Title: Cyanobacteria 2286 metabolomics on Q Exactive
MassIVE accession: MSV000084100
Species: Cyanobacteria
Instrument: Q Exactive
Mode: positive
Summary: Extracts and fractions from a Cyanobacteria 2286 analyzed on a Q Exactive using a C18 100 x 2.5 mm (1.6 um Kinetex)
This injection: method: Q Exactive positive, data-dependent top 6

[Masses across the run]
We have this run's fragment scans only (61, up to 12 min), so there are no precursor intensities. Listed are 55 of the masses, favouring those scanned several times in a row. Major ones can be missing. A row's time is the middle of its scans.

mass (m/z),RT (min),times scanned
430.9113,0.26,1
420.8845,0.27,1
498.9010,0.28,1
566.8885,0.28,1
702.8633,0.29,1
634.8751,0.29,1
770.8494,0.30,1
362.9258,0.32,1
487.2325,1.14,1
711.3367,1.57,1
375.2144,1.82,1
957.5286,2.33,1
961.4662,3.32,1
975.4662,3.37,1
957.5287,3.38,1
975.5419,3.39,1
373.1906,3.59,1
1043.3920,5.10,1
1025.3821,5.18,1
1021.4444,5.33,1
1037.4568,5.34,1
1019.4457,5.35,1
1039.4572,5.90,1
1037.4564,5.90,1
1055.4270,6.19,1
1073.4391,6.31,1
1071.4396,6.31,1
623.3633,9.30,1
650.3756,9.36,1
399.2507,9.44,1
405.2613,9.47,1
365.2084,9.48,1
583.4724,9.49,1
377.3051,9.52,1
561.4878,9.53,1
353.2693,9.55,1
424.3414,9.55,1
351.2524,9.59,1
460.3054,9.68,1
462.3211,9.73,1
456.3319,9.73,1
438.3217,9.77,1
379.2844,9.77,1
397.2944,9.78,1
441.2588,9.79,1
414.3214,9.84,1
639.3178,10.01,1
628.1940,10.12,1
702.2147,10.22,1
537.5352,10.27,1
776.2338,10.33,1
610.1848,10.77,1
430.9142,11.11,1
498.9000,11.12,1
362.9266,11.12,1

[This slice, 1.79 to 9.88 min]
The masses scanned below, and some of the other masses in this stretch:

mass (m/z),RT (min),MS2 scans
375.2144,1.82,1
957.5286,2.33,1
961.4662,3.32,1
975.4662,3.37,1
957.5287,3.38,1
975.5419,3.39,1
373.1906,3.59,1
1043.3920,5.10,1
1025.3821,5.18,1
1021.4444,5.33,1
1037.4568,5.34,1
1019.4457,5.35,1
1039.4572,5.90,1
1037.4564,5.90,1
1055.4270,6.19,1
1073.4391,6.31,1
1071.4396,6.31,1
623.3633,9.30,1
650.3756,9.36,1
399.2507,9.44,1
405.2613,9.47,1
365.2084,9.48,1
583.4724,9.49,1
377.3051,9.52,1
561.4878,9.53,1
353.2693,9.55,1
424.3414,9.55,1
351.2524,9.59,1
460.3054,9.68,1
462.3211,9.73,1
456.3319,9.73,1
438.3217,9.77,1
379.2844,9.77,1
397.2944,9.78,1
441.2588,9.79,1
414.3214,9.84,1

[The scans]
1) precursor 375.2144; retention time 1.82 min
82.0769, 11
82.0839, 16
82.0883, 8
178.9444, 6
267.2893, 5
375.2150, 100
Ion formula probably C20H32NaO5+.

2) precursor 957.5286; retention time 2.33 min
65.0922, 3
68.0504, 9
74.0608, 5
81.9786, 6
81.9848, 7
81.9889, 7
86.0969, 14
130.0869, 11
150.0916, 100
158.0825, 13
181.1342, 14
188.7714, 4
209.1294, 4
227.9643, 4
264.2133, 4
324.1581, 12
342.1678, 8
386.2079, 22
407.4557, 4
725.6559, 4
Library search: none. No formula scored well. Low-mass fragments fit 130.0869 C6H12NO2+, 86.0969 C5H12N+, 68.0504 C4H6N+.

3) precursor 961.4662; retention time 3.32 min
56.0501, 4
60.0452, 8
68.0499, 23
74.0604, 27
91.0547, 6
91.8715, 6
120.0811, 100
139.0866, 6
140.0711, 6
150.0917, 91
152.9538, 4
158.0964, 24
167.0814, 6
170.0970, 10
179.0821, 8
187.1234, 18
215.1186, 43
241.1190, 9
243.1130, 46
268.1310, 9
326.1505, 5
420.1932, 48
Ion formula probably C48H65N8O13+.
Fragment ions: m/z 56.0501 C3H6N+ | m/z 60.0452 C2H6NO+ | m/z 68.0499 C4H6N+ | m/z 74.0604 C3H8NO+ | m/z 91.0547 C7H7+ | m/z 120.0811 C8H10N+ | m/z 139.0866 C7H11N2O+ | m/z 140.0711 C7H10NO2+ | m/z 150.0917 C9H12NO+ | m/z 158.0964 C11H12N+ | m/z 167.0814 C8H11N2O2+ | m/z 170.0970 C12H12N+ | m/z 179.0821 C9H11N2O2+ | m/z 187.1234 C12H15N2+ | m/z 215.1186 C13H15N2O+ | m/z 243.1130 C14H15N2O2+ | m/z 326.1505 C18H20N3O3+

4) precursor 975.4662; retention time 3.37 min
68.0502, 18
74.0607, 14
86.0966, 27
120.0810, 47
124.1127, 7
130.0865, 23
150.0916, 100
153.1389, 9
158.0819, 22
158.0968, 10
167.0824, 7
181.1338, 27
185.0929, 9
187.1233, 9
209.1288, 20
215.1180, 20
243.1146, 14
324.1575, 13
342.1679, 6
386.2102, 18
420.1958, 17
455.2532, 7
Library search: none. No formula scored well. Low-mass fragments fit 158.0968 C11H12N+, 158.0819 C7H12NO3+, 153.1389 C9H17N2+, 124.1127 C8H14N+, 120.0810 C8H10N+, 86.0966 C5H12N+, 74.0607 C3H8NO+, 68.0502 C4H6N+. Commonly read as 120.0810 (phenylalanine immonium), 86.0966 (leucine or isoleucine immonium), though other structures fit.

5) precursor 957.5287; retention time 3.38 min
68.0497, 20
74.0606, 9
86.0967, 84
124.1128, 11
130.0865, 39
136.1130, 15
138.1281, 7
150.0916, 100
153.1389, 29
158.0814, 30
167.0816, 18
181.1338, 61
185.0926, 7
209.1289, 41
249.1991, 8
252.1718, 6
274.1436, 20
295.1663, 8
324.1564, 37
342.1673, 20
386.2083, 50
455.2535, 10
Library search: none. No formula scored well. Low-mass fragments fit 153.1389 C9H17N2+, 138.1281 C9H16N+, 136.1130 C9H14N+, 124.1128 C8H14N+, 86.0967 C5H12N+, 74.0606 C3H8NO+, 68.0497 C4H6N+. Commonly read as 86.0967 (leucine or isoleucine immonium), though other structures fit.

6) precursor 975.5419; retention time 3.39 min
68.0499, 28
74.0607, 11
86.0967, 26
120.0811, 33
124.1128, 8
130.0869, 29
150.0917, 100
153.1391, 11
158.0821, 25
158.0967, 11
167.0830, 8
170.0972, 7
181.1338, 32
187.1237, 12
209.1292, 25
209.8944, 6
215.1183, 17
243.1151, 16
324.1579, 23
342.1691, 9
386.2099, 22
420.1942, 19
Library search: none. No formula scored well. Low-mass fragments fit 170.0972 C12H12N+, 158.0967 C11H12N+, 158.0821 C7H12NO3+, 153.1391 C9H17N2+, 130.0869 C6H12NO2+, 124.1128 C8H14N+, 120.0811 C8H10N+, 86.0967 C5H12N+, 74.0607 C3H8NO+, 68.0499 C4H6N+. Commonly read as 120.0811 (phenylalanine immonium), 86.0967 (leucine or isoleucine immonium), though other structures fit.

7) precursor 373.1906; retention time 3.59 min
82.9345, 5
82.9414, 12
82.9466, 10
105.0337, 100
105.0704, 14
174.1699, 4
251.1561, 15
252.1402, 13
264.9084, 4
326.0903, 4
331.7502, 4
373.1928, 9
C24H25N2O2+; most likely C24H24N2O2 as [M+H]+. No structure assigned. Likely class: Benzene and substituted derivatives.
Candidates for C24H24N2O2 [M+H]+, with the chance of each: N-[2-[4-(2-benzamidoethyl)phenyl]ethyl]benzamide, O=C(NCCc1ccc(CCNC(=O)c2ccccc2)cc1)c1ccccc1 9% | N-[2-[3-(2-benzamidoethyl)phenyl]ethyl]benzamide, O=C(NCCc1cccc(CCNC(=O)c2ccccc2)c1)c1ccccc1 9% | O=C(NCCN(CCc1ccccc1)C(=O)c1ccccc1)c1ccccc1 (in silico) 3% | other 79%
Fragment ions: m/z 105.0337 C7H5O+ | m/z 105.0704 C8H9+ | m/z 251.1561 C17H19N2+ (loss of C7H6O2) | m/z 252.1402 C17H18NO+ (loss of C7H7NO) | m/z 373.1928 C24H25N2O2+ (precursor)

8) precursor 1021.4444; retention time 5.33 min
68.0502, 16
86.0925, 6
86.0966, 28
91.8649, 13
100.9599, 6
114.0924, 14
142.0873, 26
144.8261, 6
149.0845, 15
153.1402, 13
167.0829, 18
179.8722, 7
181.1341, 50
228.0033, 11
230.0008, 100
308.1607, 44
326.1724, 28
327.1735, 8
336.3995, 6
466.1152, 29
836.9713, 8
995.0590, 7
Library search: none. No formula scored well. Low-mass fragments fit 142.0873 C7H12NO2+, 114.0924 C6H12NO+, 86.0966 C5H12N+, 68.0502 C4H6N+. Commonly read as 86.0966 (leucine or isoleucine immonium), though other structures fit.

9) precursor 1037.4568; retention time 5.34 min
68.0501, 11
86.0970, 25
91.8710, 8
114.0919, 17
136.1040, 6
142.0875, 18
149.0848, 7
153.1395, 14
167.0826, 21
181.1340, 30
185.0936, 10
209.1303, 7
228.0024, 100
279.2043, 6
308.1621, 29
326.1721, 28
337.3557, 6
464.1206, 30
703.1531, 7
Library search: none. No formula scored well. Low-mass fragments fit 153.1395 C9H17N2+, 142.0875 C7H12NO2+, 114.0919 C6H12NO+, 86.0970 C5H12N+, 68.0501 C4H6N+. Commonly read as 86.0970 (leucine or isoleucine immonium), though other structures fit.

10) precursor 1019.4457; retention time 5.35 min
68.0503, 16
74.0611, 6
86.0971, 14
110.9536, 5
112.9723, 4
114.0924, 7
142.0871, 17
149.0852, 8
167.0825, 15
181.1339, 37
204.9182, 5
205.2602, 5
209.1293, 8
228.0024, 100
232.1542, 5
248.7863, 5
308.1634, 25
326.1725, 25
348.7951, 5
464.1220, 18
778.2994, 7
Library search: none. No formula scored well. Low-mass fragments fit 142.0871 C7H12NO2+, 114.0924 C6H12NO+, 86.0971 C5H12N+, 74.0611 C3H8NO+, 68.0503 C4H6N+.

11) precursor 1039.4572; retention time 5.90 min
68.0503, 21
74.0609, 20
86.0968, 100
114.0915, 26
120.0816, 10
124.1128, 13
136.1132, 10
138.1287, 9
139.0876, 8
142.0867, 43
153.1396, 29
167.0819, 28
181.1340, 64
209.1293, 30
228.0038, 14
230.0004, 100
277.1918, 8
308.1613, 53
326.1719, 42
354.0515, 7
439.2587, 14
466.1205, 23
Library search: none. No formula scored well. Low-mass fragments fit 153.1396 C9H17N2+, 139.0876 C7H11N2O+, 138.1287 C9H16N+, 136.1132 C9H14N+, 124.1128 C8H14N+, 120.0816 C8H10N+, 86.0968 C5H12N+, 74.0609 C3H8NO+, 68.0503 C4H6N+. Commonly read as 86.0968 (leucine or isoleucine immonium), though other structures fit.

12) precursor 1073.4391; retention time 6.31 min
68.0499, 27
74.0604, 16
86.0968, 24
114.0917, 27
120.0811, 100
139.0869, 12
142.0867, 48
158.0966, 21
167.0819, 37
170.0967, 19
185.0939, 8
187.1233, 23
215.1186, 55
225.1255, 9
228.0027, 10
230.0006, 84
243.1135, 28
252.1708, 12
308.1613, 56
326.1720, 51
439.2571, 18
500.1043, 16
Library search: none. No formula scored well. Low-mass fragments fit 170.0967 C12H12N+, 158.0966 C11H12N+, 120.0811 C8H10N+, 86.0968 C5H12N+, 74.0604 C3H8NO+, 68.0499 C4H6N+. Commonly read as 120.0811 (phenylalanine immonium), 86.0968 (leucine or isoleucine immonium), though other structures fit.

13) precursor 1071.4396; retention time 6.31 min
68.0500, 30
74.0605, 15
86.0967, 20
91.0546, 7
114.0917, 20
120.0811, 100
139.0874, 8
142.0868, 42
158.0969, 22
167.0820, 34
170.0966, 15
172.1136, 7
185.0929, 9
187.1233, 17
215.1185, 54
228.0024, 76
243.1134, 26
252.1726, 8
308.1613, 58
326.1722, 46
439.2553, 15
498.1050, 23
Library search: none. No formula scored well. Low-mass fragments fit 170.0966 C12H12N+, 158.0969 C11H12N+, 142.0868 C7H12NO2+, 139.0874 C7H11N2O+, 120.0811 C8H10N+, 91.0546 C7H7+, 86.0967 C5H12N+, 74.0605 C3H8NO+, 68.0500 C4H6N+. Commonly read as 120.0811 (phenylalanine immonium), 86.0967 (leucine or isoleucine immonium), though other structures fit.

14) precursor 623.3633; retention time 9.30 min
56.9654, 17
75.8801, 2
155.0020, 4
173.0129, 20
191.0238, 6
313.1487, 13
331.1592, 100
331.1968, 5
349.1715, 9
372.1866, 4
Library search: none. Ranked ion formulas (unconfirmed): C34H57O6P2+, score 0.13.

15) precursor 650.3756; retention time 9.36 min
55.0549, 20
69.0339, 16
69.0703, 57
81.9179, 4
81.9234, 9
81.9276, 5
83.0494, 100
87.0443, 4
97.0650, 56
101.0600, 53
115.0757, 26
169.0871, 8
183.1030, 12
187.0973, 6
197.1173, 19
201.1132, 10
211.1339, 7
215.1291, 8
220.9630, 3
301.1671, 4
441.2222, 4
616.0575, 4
C31H56NO13+; most likely C31H52O13 as [M+NH4]+. No structure assigned. Likely class: Carboxylic acids and derivatives.
Fragment ions: m/z 55.0549 C4H7+ | m/z 69.0339 C4H5O+ | m/z 69.0703 C5H9+ | m/z 83.0494 C5H7O+ | m/z 97.0650 C6H9O+ | m/z 101.0600 C5H9O2+ | m/z 115.0757 C6H11O2+ | m/z 169.0871 C9H13O3+ | m/z 183.1030 C10H15O3+ | m/z 187.0973 C9H15O4+ | m/z 197.1173 C11H17O3+ | m/z 201.1132 C10H17O4+ | m/z 211.1339 C12H19O3+ | m/z 215.1291 C11H19O4+

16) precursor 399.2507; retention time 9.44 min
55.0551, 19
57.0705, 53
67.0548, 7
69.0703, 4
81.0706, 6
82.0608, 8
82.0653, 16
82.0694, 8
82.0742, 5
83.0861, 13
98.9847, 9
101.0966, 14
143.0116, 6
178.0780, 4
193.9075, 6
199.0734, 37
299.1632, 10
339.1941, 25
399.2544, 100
Tri(butoxyethyl)phosphate, CCCCOCCOP(=O)(OCCOCCCC)OCCOCCCC; C18H39O7P, [M+H]+. No standard was run. Likely class: Organic phosphoric acids and derivatives.
Candidates for C18H39O7P [M+H]+, with the chance of each: Tri(butoxyethyl)phosphate, CCCCOCCOP(=O)(OCCOCCCC)OCCOCCCC 92% | other 8%
Fragment ions: m/z 55.0551 C4H7+ | m/z 57.0705 C4H9+ | m/z 67.0548 C5H7+ | m/z 69.0703 C5H9+ | m/z 81.0706 C6H9+ | m/z 83.0861 C6H11+ | m/z 98.9847 H4O4P+ | m/z 101.0966 C6H13O+ | m/z 143.0116 C2H8O5P+ | m/z 199.0734 C6H16O5P+ | m/z 299.1632 C12H28O6P+ (loss of C6H12O) | m/z 339.1941 C15H32O6P+ (loss of C3H8O) | m/z 399.2544 C18H40O7P+ (precursor)

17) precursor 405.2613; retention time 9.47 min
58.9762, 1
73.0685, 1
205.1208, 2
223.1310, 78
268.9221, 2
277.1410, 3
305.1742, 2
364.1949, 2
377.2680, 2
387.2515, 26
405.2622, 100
C22H38NaO5+; most likely C22H38O5 as [M+Na]+. No structure assigned.
Candidates for C22H38O5 [M+Na]+, with the chance of each: CCCCCCC=C(O)C1(COCC2(C(O)=CCCCCCC)CO2)CO1 24% | other 76%
Fragment ions: m/z 223.1310 C11H20NaO3+ (loss of C11H18O2) | m/z 387.2515 C22H36NaO4+ (loss of H2O) | m/z 405.2622 C22H38NaO5+ (precursor)

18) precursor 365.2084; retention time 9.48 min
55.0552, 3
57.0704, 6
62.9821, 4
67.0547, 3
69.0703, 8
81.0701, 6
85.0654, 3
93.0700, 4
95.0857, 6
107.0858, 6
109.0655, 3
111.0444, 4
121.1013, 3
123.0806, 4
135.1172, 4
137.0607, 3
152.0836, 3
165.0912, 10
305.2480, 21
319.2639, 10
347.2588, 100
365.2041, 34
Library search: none. No formula scored well. Low-mass fragments fit 107.0858 C8H11+, 95.0857 C7H11+, 81.0701 C6H9+, 69.0703 C5H9+, 57.0704 C4H9+.

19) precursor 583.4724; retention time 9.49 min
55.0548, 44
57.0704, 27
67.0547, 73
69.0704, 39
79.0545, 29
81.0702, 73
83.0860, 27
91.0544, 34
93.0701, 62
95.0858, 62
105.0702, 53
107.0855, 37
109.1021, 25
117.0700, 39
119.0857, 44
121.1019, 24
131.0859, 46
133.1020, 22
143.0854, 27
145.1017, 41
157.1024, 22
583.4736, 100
Ion formula probably C38H63O4+.
Fragment ions: m/z 55.0548 C4H7+ | m/z 57.0704 C4H9+ | m/z 67.0547 C5H7+ | m/z 69.0704 C5H9+ | m/z 79.0545 C6H7+ | m/z 81.0702 C6H9+ | m/z 83.0860 C6H11+ | m/z 91.0544 C7H7+ | m/z 93.0701 C7H9+ | m/z 95.0858 C7H11+ | m/z 105.0702 C8H9+ | m/z 107.0855 C8H11+ | m/z 109.1021 C8H13+ | m/z 117.0700 C9H9+ | m/z 119.0857 C9H11+ | m/z 121.1019 C9H13+ | m/z 131.0859 C10H11+ | m/z 133.1020 C10H13+ | m/z 143.0854 C11H11+ | m/z 145.1017 C11H13+ | m/z 157.1024 C12H13+ | m/z 583.4736 C38H63O4+ (precursor)

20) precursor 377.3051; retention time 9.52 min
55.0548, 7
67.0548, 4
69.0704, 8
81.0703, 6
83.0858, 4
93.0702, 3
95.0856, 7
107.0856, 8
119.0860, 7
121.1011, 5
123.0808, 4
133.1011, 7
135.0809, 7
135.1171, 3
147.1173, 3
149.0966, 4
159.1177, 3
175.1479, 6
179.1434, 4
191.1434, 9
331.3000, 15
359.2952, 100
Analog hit: FA 18:2;O3 | [M+H-2H2O]+ | delta +84.0939 | +C6H12. That gives C24H41O3+. Likely change: C6H12 more (longer chain). The link is tentative.
Fragment ions: m/z 55.0548 C4H7+ | m/z 67.0548 C5H7+ | m/z 69.0704 C5H9+ | m/z 81.0703 C6H9+ | m/z 83.0858 C6H11+ | m/z 93.0702 C7H9+ | m/z 95.0856 C7H11+ | m/z 107.0856 C8H11+ | m/z 119.0860 C9H11+ | m/z 121.1011 C9H13+ | m/z 123.0808 C8H11O+ | m/z 133.1011 C10H13+ | m/z 135.0809 C9H11O+ | m/z 135.1171 C10H15+ | m/z 147.1173 C11H15+ | m/z 149.0966 C10H13O+ | m/z 159.1177 C12H15+ | m/z 175.1479 C13H19+ | m/z 179.1434 C12H19O+ (loss of C12H22O2) | m/z 191.1434 C13H19O+ (loss of C11H22O2) | m/z 331.3000 C23H39O+ (loss of CH2O2) | m/z 359.2952 C24H39O2+ (loss of H2O)

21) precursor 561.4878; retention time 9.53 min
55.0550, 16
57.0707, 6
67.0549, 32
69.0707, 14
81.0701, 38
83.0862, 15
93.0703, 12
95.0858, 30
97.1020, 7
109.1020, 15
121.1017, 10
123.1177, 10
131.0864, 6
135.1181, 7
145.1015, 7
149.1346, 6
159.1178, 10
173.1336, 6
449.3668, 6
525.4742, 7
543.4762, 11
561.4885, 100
Composition C36H65O4+; not identified further.
Candidates for C36H66O5 [M+H-H2O]+, with the chance of each: CCCCCCC(O)CC=CCCCCCCCC(=O)OC(=O)CCCCCCCC=CCC(O)CCCCCC 4% | CCCCCC=CCC(CCCCCCCCC(=O)O)OC(CC=CCCCCC)CCCCCCCCC(=O)O 4% | CCCCCCC(CC=CCCCCCCCC(=O)O)OC(CC=CCCCCCCCC(=O)O)CCCCCC 4% | CCCCCCC(O)CC=CCCCCCCCC(=O)OC(CC=CCCCCCCCC(=O)O)CCCCCC 3% | other 85%
Fragment ions: m/z 55.0550 C4H7+ | m/z 57.0707 C4H9+ | m/z 67.0549 C5H7+ | m/z 69.0707 C5H9+ | m/z 81.0701 C6H9+ | m/z 83.0862 C6H11+ | m/z 93.0703 C7H9+ | m/z 95.0858 C7H11+ | m/z 97.1020 C7H13+ | m/z 109.1020 C8H13+ | m/z 121.1017 C9H13+ | m/z 123.1177 C9H15+ | m/z 131.0864 C10H11+ | m/z 135.1181 C10H15+ | m/z 145.1015 C11H13+ | m/z 159.1178 C12H15+ | m/z 173.1336 C13H17+ | m/z 543.4762 C36H63O3+ (loss of H2O) | m/z 561.4885 C36H65O4+ (precursor)

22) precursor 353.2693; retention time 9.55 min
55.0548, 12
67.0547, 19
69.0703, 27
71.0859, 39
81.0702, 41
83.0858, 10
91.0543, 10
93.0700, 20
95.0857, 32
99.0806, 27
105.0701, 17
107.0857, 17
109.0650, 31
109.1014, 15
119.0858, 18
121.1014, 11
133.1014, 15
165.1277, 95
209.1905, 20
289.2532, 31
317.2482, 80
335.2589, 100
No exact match. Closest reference: FA 18:2;O3 ([M+H-H2O]+ 311.2217), shifted by +42.0470 (+C3H6). Ion formula C21H37O4+. The link is tentative.
Fragment ions: m/z 55.0548 C4H7+ | m/z 67.0547 C5H7+ | m/z 69.0703 C5H9+ | m/z 81.0702 C6H9+ | m/z 83.0858 C6H11+ | m/z 91.0543 C7H7+ | m/z 93.0700 C7H9+ | m/z 95.0857 C7H11+ | m/z 105.0701 C8H9+ | m/z 107.0857 C8H11+ | m/z 109.0650 C7H9O+ | m/z 109.1014 C8H13+ | m/z 119.0858 C9H11+ | m/z 121.1014 C9H13+ | m/z 133.1014 C10H13+ | m/z 165.1277 C11H17O+ (loss of C10H20O3) | m/z 317.2482 C21H33O2+ (loss of 2 H2O) | m/z 335.2589 C21H35O3+ (loss of H2O)

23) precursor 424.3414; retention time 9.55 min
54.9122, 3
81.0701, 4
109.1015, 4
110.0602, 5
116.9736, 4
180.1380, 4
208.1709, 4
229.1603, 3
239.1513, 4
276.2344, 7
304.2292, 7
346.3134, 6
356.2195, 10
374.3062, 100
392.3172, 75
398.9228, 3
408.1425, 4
Ion formula probably C25H46NO4+.
Fragment ions: m/z 81.0701 C6H9+ | m/z 110.0602 C6H8NO+ | m/z 208.1709 C13H22NO+ | m/z 276.2344 C18H30NO+ (loss of C7H16O3) | m/z 374.3062 C24H40NO2+ | m/z 392.3172 C24H42NO3+ (loss of CH4O)

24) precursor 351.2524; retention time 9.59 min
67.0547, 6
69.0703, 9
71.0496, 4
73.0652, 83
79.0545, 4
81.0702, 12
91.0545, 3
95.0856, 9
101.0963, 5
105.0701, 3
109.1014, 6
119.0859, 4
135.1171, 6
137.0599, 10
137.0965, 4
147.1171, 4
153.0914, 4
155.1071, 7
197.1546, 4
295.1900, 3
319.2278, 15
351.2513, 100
Composition C21H35O4+; not identified further.
Fragment ions: m/z 67.0547 C5H7+ | m/z 69.0703 C5H9+ | m/z 71.0496 C4H7O+ | m/z 73.0652 C4H9O+ | m/z 79.0545 C6H7+ | m/z 81.0702 C6H9+ | m/z 95.0856 C7H11+ | m/z 101.0963 C6H13O+ | m/z 105.0701 C8H9+ | m/z 109.1014 C8H13+ | m/z 119.0859 C9H11+ | m/z 135.1171 C10H15+ | m/z 137.0599 C8H9O2+ | m/z 137.0965 C9H13O+ | m/z 147.1171 C11H15+ | m/z 153.0914 C9H13O2+ (loss of C12H22O2) | m/z 155.1071 C9H15O2+ (loss of C12H20O2) | m/z 197.1546 C12H21O2+ (loss of C9H14O2) | m/z 319.2278 C20H31O3+ (loss of CH4O) | m/z 351.2513 C21H35O4+ (precursor)

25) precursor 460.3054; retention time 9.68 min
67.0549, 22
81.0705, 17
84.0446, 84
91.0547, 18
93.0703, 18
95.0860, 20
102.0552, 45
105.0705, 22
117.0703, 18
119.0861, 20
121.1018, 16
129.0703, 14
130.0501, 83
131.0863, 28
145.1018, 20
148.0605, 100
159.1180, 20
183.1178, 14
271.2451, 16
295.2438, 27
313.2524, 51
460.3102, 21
C27H42NO5+; most likely C27H41NO5 as [M+H]+. No structure assigned. Likely class: Carboxylic acids and derivatives.
Fragment ions: m/z 67.0549 C5H7+ | m/z 81.0705 C6H9+ | m/z 84.0446 C4H6NO+ | m/z 91.0547 C7H7+ | m/z 93.0703 C7H9+ | m/z 95.0860 C7H11+ | m/z 102.0552 C4H8NO2+ | m/z 105.0705 C8H9+ | m/z 117.0703 C9H9+ | m/z 119.0861 C9H11+ | m/z 121.1018 C9H13+ | m/z 129.0703 C10H9+ | m/z 130.0501 C5H8NO3+ | m/z 131.0863 C10H11+ | m/z 145.1018 C11H13+ | m/z 148.0605 C5H10NO4+ | m/z 159.1180 C12H15+ | m/z 183.1178 C14H15+ | m/z 295.2438 C22H31+ (loss of C5H11NO5) | m/z 313.2524 C22H33O+ (loss of C5H9NO4) | m/z 460.3102 C27H42NO5+ (precursor)

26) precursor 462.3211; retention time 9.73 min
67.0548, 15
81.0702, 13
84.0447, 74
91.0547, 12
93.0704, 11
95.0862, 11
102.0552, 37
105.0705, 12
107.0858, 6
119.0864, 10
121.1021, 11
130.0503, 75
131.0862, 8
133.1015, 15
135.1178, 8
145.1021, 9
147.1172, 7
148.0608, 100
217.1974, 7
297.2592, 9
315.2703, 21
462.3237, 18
C27H44NO5+; most likely C27H43NO5 as [M+H]+. No structure assigned. Likely class: Carboxylic acids and derivatives.
Fragment ions: m/z 67.0548 C5H7+ | m/z 81.0702 C6H9+ | m/z 84.0447 C4H6NO+ | m/z 91.0547 C7H7+ | m/z 93.0704 C7H9+ | m/z 95.0862 C7H11+ | m/z 102.0552 C4H8NO2+ | m/z 105.0705 C8H9+ | m/z 107.0858 C8H11+ | m/z 119.0864 C9H11+ | m/z 121.1021 C9H13+ | m/z 130.0503 C5H8NO3+ | m/z 131.0862 C10H11+ | m/z 133.1015 C10H13+ | m/z 135.1178 C10H15+ | m/z 145.1021 C11H13+ | m/z 147.1172 C11H15+ | m/z 148.0608 C5H10NO4+ | m/z 297.2592 C22H33+ (loss of C5H11NO5) | m/z 315.2703 C22H35O+ (loss of C5H9NO4) | m/z 462.3237 C27H44NO5+ (precursor)

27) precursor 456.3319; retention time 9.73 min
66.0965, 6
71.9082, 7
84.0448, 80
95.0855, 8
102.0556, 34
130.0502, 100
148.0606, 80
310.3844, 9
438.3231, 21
Tentatively 2-(3-oxoicosanoylamino)pentanedioic acid, CCCCCCCCCCCCCCCCCC(=O)CC(=O)NC(CCC(=O)O)C(=O)O or a related isomer (C25H45NO6, [M+H]+). Likely class: Carboxylic acids and derivatives.
Candidates for C25H45NO6 [M+H]+, with the chance of each: 2-(3-oxoicosanoylamino)pentanedioic acid, CCCCCCCCCCCCCCCCCC(=O)CC(=O)NC(CCC(=O)O)C(=O)O 13% | other 87%
Fragment ions: m/z 84.0448 C4H6NO+ | m/z 95.0855 C7H11+ | m/z 102.0556 C4H8NO2+ | m/z 130.0502 C5H8NO3+ | m/z 148.0606 C5H10NO4+ | m/z 438.3231 C25H44NO5+ (loss of H2O)

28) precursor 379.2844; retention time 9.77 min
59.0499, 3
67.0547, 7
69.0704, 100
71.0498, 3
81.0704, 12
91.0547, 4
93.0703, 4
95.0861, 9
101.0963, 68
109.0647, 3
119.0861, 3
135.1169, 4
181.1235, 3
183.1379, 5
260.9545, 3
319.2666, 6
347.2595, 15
Composition C23H39O4+; not identified further.
Fragment ions: m/z 67.0547 C5H7+ | m/z 69.0704 C5H9+ | m/z 81.0704 C6H9+ | m/z 91.0547 C7H7+ | m/z 95.0861 C7H11+ | m/z 101.0963 C6H13O+ | m/z 135.1169 C10H15+ | m/z 183.1379 C11H19O2+ (loss of C12H20O2) | m/z 347.2595 C22H35O3+ (loss of CH4O)

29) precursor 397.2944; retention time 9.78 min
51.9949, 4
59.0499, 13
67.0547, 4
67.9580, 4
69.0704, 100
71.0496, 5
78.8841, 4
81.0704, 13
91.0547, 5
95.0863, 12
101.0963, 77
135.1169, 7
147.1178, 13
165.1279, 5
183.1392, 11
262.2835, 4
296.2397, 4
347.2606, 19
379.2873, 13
C23H41O5+; most likely C23H40O5 as [M+H]+. No structure assigned.
Fragment ions: m/z 59.0499 C3H7O+ | m/z 67.0547 C5H7+ | m/z 69.0704 C5H9+ | m/z 71.0496 C4H7O+ | m/z 81.0704 C6H9+ | m/z 91.0547 C7H7+ | m/z 95.0863 C7H11+ | m/z 101.0963 C6H13O+ | m/z 135.1169 C10H15+ | m/z 147.1178 C11H15+ | m/z 165.1279 C11H17O+ | m/z 183.1392 C11H19O2+ | m/z 347.2606 C22H35O3+ | m/z 379.2873 C23H39O4+ (loss of H2O)

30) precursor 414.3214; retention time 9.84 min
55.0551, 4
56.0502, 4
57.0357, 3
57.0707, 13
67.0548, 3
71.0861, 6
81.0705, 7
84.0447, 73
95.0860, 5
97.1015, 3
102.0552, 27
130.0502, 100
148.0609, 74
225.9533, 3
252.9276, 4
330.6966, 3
Putatively Glu-C18:0 (C23H43NO5, [M+H]+): O=C(O)C(CCC(=O)O)NC(=O)CCCCCCCCCCCCCCCCC The spectrum does not place double bonds or branches.
Fragment ions: m/z 81.0705 C6H9+ | m/z 84.0447 C4H6NO+ | m/z 95.0860 C7H11+ | m/z 97.1015 C7H13+ | m/z 102.0552 C4H8NO2+ | m/z 130.0502 C5H8NO3+ | m/z 148.0609 C5H10NO4+

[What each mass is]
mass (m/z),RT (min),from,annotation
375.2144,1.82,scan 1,tentatively C20H32NaO5+
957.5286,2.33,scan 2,unknown
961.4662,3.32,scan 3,tentatively C48H65N8O13+
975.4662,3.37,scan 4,unknown
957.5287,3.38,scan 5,unknown
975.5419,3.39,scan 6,unknown
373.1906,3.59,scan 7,probably C24H24N2O2 [M+H]+
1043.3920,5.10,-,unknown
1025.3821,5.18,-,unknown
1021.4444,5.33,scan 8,unknown
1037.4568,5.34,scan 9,unknown
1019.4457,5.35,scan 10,unknown
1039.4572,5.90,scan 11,unknown
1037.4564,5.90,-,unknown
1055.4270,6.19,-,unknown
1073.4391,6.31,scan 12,unknown
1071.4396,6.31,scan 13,unknown
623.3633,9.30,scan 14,unknown
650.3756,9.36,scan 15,probably C31H52O13 [M+NH4]+
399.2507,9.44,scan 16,"Tri(butoxyethyl)phosphate, C18H39O7P [M+H]+, usually a lab contaminant"
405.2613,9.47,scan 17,probably C22H38O5 [M+Na]+
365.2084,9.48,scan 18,unknown
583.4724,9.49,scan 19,tentatively C38H63O4+
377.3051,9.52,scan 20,C24H41O3+
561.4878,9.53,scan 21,C36H65O4+
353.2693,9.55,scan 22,C21H37O4+
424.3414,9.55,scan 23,tentatively C25H46NO4+
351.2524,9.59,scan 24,C21H35O4+
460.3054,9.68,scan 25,probably C27H41NO5 [M+H]+
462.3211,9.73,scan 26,probably C27H43NO5 [M+H]+
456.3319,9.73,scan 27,"tentatively 2-(3-oxoicosanoylamino)pentanedioic acid or an isomer, C25H45NO6 [M+H]+"
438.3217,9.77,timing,probably [M+H-H2O]+ of the molecule that gives 456.3319 (tentatively 2-(3-oxoicosanoylamino)pentanedioic acid or an isomer)
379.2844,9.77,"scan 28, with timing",probably [M+H-H2O]+ of the molecule that gives 397.2944 (C23H40O5)
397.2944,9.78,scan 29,probably C23H40O5 [M+H]+
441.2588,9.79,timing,probably [M+2Na-H]+ of the molecule that gives 397.2944 (C23H40O5)
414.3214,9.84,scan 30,"putatively Glu-C18:0 or an isomer, C23H43NO5 [M+H]+"

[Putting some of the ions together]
- At 9.73 min, 2 masses probably come from one molecule, tentatively 2-(3-oxoicosanoylamino)pentanedioic acid or an isomer (C25H45NO6): 456.3319 [M+H]+ and 438.3217 [M+H-H2O]+.
- At 9.78 min, 3 masses probably come from one molecule, C23H40O5: 397.2944 [M+H]+, 379.2844 [M+H-H2O]+ and 441.2588 [M+2Na-H]+.